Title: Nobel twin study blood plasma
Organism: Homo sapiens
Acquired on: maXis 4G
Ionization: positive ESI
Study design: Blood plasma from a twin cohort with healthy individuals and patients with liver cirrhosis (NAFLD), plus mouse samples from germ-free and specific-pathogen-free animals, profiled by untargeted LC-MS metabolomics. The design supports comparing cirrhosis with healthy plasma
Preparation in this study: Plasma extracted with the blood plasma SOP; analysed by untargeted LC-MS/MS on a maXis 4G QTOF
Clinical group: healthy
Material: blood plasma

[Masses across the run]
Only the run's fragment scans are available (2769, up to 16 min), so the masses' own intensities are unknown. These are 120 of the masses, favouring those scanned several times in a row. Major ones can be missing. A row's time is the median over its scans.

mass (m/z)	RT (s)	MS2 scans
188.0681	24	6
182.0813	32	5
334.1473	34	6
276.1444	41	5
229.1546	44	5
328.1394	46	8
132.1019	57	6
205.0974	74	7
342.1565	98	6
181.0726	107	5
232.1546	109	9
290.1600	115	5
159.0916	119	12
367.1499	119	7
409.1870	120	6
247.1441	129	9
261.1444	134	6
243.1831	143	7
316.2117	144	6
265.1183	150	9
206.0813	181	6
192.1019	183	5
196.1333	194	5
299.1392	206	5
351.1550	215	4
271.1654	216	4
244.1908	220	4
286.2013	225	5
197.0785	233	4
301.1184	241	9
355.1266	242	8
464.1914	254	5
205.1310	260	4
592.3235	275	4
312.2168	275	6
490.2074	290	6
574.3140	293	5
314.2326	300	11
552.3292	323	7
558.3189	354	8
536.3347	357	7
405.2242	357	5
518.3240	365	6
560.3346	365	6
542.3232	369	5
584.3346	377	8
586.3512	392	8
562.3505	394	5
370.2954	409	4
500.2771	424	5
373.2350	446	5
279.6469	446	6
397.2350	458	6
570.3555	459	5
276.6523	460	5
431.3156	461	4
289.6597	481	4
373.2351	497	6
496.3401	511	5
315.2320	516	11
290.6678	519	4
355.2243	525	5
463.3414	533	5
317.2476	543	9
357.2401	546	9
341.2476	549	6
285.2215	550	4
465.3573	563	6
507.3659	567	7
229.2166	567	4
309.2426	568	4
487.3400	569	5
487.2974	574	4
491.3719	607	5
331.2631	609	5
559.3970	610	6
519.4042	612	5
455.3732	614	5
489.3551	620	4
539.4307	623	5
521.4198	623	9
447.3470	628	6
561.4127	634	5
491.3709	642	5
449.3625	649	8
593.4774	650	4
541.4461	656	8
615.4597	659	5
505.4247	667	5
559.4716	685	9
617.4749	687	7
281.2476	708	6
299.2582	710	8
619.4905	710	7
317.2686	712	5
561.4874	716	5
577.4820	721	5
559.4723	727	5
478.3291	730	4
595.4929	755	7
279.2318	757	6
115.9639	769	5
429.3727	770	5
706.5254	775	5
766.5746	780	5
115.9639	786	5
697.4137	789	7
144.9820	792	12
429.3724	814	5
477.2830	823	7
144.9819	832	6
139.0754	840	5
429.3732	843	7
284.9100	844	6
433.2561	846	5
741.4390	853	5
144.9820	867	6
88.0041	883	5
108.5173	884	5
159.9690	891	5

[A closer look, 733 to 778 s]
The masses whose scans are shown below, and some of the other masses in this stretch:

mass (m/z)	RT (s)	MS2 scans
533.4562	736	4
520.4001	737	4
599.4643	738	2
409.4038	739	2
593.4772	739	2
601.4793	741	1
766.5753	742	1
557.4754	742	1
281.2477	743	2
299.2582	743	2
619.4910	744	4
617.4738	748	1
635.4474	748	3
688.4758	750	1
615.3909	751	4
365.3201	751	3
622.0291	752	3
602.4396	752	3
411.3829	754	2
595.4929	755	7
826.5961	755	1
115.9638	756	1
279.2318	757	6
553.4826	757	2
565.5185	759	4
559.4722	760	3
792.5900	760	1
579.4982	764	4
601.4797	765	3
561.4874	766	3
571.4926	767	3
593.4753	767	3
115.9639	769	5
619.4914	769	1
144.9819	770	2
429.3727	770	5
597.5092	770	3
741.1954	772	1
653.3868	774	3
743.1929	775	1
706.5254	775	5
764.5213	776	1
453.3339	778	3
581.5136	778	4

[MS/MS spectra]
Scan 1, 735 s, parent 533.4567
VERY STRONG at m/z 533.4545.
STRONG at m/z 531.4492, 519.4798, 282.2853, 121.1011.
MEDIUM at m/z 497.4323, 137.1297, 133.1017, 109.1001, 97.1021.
Best ion formula, uncertain: C34H61O4+.

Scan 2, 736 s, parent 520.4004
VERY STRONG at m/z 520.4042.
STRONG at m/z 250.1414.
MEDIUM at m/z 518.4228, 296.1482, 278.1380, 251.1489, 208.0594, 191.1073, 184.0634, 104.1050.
Unassigned.

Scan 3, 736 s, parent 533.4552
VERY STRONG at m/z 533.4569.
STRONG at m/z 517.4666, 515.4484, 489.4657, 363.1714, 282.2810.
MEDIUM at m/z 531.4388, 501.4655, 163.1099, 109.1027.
Best ion formula, uncertain: C34H61O4+. This scan alone may not settle the call.

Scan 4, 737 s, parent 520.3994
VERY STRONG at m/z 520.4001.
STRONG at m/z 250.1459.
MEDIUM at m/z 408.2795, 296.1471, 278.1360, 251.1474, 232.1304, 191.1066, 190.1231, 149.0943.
Unknown.

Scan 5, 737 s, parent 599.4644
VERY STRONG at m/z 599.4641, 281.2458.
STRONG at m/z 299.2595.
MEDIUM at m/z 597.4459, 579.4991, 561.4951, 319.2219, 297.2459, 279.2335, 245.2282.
Best ion formula, uncertain: C36H64NaO5+. This ion alone may not settle the call.

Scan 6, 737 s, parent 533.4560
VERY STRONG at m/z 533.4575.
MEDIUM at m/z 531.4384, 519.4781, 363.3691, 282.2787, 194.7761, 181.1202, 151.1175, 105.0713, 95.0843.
Best ion formula, uncertain: C34H61O4+. This scan alone may not settle the call.

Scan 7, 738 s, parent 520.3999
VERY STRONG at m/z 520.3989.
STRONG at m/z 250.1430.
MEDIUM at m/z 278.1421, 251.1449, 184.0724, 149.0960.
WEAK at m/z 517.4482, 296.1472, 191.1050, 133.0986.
Best ion formula, uncertain: C31H54NO5+. Estimated probability 0.53.
Peak assignments: m/z 149.0960 C10H13O+; m/z 250.1430 C14H20NO3+; m/z 520.3989 C31H54NO5+ precursor

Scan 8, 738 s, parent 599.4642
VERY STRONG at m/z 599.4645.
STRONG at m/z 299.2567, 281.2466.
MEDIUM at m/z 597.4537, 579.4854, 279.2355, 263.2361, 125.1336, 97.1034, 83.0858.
The ion is C36H64NaO5+. This ion alone may not settle the call. Estimated probability 0.92.
Peak assignments: m/z 83.0858 C6H11+; m/z 263.2361 C18H31O+; m/z 281.2466 C18H33O2+; m/z 299.2567 C18H35O3+; m/z 599.4645 C36H64NaO5+ precursor

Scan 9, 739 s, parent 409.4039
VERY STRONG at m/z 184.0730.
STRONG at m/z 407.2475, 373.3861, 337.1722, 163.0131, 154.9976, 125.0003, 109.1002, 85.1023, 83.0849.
Small ions: 83.0849 C6H11+.

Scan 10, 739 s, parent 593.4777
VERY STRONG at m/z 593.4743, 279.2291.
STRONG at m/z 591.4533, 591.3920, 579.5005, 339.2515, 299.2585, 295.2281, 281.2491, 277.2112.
Best ion formula, uncertain: C36H65O6+.

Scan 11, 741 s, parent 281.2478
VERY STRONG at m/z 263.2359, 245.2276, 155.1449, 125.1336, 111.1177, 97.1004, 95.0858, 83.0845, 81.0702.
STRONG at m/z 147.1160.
The ion is C18H33O2+.

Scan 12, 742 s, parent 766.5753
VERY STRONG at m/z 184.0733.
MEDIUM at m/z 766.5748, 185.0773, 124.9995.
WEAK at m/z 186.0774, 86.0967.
Level 3: PC O-36:5 | C44H80NO7P | [M+H]+.
Peak assignments: m/z 124.9995 C2H6O4P+; m/z 184.0733 C5H15NO4P+; m/z 766.5748 C44H81NO7P+ precursor

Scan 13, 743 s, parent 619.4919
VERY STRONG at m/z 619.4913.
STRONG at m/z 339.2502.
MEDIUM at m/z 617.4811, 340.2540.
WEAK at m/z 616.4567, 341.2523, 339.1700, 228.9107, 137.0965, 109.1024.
Best ion formula, uncertain: C36H68NaO6+. This scan alone may not settle the call. Estimated probability 0.78.
Peak assignments: m/z 137.0965 C9H13O+; m/z 339.2502 C18H36NaO4+; m/z 619.4913 C36H68NaO6+ precursor

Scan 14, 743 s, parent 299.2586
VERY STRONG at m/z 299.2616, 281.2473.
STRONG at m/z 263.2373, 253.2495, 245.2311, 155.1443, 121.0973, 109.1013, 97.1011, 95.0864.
Neutral losses: H2O to 281.2473, 2 H2O to 263.2373. Small ions: 109.1013 C8H13+, 97.1011 C7H13+.

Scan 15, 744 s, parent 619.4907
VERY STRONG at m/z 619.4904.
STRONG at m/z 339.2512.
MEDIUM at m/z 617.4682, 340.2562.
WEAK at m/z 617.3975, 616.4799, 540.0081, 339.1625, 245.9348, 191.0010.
Best ion formula, uncertain: C36H68NaO6+. Estimated probability 0.61.
Peak assignments: m/z 339.2512 C18H36NaO4+; m/z 619.4904 C36H68NaO6+ precursor

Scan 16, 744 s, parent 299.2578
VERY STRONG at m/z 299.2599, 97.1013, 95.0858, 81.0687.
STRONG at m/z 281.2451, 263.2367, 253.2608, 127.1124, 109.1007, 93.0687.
Neutral losses: 2 H2O to 263.2367. Small ions: 109.1007 C8H13+, 97.1013 C7H13+, 95.0858 C7H11+.

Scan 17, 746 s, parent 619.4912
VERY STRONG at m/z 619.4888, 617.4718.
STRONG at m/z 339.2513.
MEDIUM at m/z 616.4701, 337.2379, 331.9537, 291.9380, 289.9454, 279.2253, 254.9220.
Best ion formula, uncertain: C36H68NaO6+. This scan alone may not settle the call.

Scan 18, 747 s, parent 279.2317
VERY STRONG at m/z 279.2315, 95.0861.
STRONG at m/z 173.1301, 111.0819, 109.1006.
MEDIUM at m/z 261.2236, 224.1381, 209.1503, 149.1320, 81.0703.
The ion is C18H31O2+.

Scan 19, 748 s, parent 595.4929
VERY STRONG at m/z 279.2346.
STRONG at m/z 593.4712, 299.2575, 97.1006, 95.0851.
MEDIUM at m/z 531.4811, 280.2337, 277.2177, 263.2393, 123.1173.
Best ion formula, uncertain: C36H67O6+.

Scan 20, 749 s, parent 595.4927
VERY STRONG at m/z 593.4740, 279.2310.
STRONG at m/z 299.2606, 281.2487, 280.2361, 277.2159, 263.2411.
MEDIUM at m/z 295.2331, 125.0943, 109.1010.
Best ion formula, uncertain: C36H67O6+.

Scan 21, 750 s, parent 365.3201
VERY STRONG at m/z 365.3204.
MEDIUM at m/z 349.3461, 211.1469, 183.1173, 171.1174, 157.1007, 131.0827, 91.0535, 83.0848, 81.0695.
Best ion formula, uncertain: C27H41+.

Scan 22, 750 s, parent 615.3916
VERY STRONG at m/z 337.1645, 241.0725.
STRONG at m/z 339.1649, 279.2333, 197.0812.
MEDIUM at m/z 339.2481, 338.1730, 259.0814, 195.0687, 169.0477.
No confident match or formula.

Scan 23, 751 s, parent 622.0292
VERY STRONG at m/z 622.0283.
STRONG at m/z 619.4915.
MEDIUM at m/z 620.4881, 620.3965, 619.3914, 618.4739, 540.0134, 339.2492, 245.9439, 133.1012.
Small ions: 133.1012 C10H13+.

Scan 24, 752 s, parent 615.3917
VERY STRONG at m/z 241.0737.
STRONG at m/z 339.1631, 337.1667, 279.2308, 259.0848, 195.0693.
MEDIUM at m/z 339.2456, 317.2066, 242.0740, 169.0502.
Not annotated.

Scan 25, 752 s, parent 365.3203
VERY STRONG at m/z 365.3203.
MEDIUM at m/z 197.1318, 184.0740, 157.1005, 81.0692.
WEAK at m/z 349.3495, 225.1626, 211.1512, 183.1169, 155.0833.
Small ions: 157.1005 C12H13+, 81.0692 C6H9+.

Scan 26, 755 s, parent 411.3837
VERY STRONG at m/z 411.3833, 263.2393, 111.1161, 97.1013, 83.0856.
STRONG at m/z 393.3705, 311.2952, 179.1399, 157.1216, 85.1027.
Best ion formula, uncertain: C26H51O3+.

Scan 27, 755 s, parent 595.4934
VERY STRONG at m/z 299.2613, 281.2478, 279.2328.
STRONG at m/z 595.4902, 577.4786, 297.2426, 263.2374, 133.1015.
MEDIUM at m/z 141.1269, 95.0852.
The ion is C36H67O6+.

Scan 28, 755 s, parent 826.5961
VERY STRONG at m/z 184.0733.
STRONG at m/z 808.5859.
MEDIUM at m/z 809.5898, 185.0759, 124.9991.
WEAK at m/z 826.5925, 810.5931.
[M+H]+ of PC 38:4;O, C46H84NO9P. Estimated probability 0.95.
Peak assignments: m/z 124.9991 C2H6O4P+; m/z 184.0733 C5H15NO4P+; m/z 808.5859 C46H83NO8P+; m/z 809.5898 C46H84NO8P+•; m/z 826.5925 C46H85NO9P+ precursor

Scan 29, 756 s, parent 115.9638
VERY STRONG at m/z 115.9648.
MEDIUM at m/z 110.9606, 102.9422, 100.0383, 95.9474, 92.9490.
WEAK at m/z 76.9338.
Reads as inorganic or metal-containing ion. Estimated probability 0.65.

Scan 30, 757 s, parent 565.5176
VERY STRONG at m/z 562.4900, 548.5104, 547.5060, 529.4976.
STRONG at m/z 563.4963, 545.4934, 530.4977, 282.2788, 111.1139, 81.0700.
Best ion formula, uncertain: C36H69O4+.

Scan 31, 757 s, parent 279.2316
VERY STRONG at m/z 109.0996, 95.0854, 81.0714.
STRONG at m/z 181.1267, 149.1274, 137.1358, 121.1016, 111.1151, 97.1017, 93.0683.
Small ions: 121.1016 C9H13+, 97.1017 C7H13+, 95.0854 C7H11+.

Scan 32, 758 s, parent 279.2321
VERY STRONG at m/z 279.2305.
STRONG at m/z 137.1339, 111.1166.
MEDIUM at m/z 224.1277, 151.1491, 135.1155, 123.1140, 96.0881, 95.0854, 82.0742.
The ion is C18H31O2+.

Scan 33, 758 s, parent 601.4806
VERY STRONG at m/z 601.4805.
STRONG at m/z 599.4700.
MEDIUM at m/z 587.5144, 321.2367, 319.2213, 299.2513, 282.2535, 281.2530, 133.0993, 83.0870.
The ion is C36H66NaO5+. This ion alone may not settle the call.

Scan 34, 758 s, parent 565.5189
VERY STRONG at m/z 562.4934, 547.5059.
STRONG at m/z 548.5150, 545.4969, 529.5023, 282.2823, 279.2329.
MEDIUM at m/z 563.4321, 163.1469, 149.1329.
Best ion formula, uncertain: C36H69O4+.

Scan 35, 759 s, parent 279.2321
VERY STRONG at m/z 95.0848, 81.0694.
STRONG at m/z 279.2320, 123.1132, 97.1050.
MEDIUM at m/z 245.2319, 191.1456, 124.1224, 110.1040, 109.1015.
The ion is C18H31O2+. Estimated probability 1.00.
Peak assignments: m/z 81.0694 C6H9+; m/z 95.0848 C7H11+; m/z 109.1015 C8H13+; m/z 279.2320 C18H31O2+ precursor

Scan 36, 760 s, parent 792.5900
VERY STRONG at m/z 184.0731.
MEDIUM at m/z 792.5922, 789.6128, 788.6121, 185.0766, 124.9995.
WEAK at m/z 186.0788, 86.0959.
Lipid: PC O-38:6 (C46H82NO7P, [M+H]+). Only the total of carbons and double bonds is known.
Peak assignments: m/z 124.9995 C2H6O4P+; m/z 184.0731 C5H15NO4P+; m/z 792.5922 C46H83NO7P+ precursor

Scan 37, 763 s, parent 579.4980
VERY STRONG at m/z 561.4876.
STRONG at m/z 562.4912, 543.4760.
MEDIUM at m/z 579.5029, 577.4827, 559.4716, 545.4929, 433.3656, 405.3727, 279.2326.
The ion is C36H67O5+. Estimated probability 0.96.
Peak assignments: m/z 279.2326 C18H31O2+; m/z 405.3727 C27H49O2+; m/z 433.3656 C28H49O3+; m/z 543.4760 C36H63O3+; m/z 561.4876 C36H65O4+; m/z 579.5029 C36H67O5+ precursor

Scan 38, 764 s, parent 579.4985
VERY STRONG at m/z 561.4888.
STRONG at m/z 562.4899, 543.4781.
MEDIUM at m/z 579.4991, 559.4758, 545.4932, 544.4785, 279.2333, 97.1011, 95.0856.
The ion is C36H67O5+. Estimated probability 0.94.
Peak assignments: m/z 95.0856 C7H11+; m/z 97.1011 C7H13+; m/z 543.4781 C36H63O3+; m/z 561.4888 C36H65O4+; m/z 579.4991 C36H67O5+ precursor

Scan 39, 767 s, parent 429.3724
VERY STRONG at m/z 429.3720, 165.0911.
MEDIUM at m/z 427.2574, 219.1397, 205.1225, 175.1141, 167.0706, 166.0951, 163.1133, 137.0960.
The ion is C29H49O2+. Estimated probability 0.99.
Peak assignments: m/z 137.0960 C9H13O+; m/z 165.0911 C10H13O2+; m/z 205.1225 C13H17O2+; m/z 429.3720 C29H49O2+ precursor

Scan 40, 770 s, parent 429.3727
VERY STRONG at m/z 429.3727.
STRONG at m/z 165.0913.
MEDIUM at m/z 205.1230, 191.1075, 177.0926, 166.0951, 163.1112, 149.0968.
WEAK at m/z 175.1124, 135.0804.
The ion is C29H49O2+. Estimated probability 0.98.
Chance of each structure for C29H48O2 [M+H]+: Cc1c(C)c2c(c(C)c1O)CCC(C)(C=CCC(C)CCCC(C)CCCC(C)C)O2 26%; other 74%
Peak assignments: m/z 135.0804 C9H11O+; m/z 149.0968 C10H13O+; m/z 163.1112 C11H15O+; m/z 165.0913 C10H13O2+; m/z 175.1124 C12H15O+; m/z 205.1230 C13H17O2+; m/z 429.3727 C29H49O2+ precursor

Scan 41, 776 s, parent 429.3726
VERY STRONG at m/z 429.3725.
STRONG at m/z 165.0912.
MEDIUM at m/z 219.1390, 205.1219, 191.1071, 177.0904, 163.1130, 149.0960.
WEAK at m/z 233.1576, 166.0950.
The ion is C29H49O2+. Estimated probability 0.99. Class: Prenol lipids.
Chance of each structure: Cc1c(C)c2c(c(C)c1O)C=CC(C)(CCCC(C)CCCC(C)CCCC(C)C)O2 as [M+H]+ 12%; Tocopherylquinone, CC1=C(C)C(=O)C(CCC(C)(O)CCCC(C)CCCC(C)CCCC(C)C)=C(C)C1=O as [M+H-H2O]+ 9%; Cc1c(C)c2c(c(C)c1O)CCC(C)(CCCC(C)CCCC(C)CCCC(C)(C)O)O2 as [M+H-H2O]+ 4%; 13-hydroxy-alpha-tocopherol, Cc1c(C)c2c(c(C)c1O)CCC(C)(CCCC(C)CCCC(C)CCCC(C)CO)O2 as [M+H-H2O]+ 3%; other 72%
Peak assignments: m/z 149.0960 C10H13O+; m/z 165.0912 C10H13O2+; m/z 177.0904 C11H13O2+; m/z 191.1071 C12H15O2+; m/z 205.1219 C13H17O2+; m/z 429.3725 C29H49O2+ precursor

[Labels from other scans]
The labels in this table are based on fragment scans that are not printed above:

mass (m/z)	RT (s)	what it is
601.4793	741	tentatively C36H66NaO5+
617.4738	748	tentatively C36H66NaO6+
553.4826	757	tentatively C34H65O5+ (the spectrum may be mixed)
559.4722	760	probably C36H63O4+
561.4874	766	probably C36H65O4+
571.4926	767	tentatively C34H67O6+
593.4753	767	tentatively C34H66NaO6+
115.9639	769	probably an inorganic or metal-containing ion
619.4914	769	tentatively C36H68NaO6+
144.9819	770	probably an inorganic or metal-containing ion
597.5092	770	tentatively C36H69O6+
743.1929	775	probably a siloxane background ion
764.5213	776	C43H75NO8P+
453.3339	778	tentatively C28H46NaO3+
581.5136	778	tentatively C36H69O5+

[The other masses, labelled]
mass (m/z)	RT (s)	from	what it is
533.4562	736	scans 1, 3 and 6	tentatively C34H61O4+
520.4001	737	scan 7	tentatively C31H54NO5+
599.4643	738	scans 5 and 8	tentatively C36H64NaO5+
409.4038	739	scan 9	no label
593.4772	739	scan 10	tentatively C36H65O6+
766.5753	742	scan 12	PC O-36:5, C44H80NO7P [M+H]+
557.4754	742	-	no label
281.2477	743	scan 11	probably C18H33O2+
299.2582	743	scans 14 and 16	no label
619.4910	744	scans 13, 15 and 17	tentatively C36H68NaO6+
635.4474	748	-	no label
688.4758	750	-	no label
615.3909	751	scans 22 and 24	no label
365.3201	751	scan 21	tentatively C27H41+
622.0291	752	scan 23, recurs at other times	no label (perhaps background, or a peak's tail)
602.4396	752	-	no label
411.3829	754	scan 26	tentatively C26H51O3+
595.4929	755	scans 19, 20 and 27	tentatively C36H67O6+
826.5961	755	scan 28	PC 38:4;O, C46H84NO9P [M+H]+
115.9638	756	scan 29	probably an inorganic or metal-containing ion
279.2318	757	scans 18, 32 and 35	probably C18H31O2+
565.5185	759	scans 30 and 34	tentatively C36H69O4+
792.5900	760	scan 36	PC O-38:6, C46H82NO7P [M+H]+
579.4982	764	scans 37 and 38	C36H67O5+
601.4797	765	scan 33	probably C36H66NaO5+
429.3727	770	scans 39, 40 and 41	C29H49O2+
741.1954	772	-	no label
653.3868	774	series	probably an ethoxylated polymer, one of a series 44.026 Da apart in neutral mass
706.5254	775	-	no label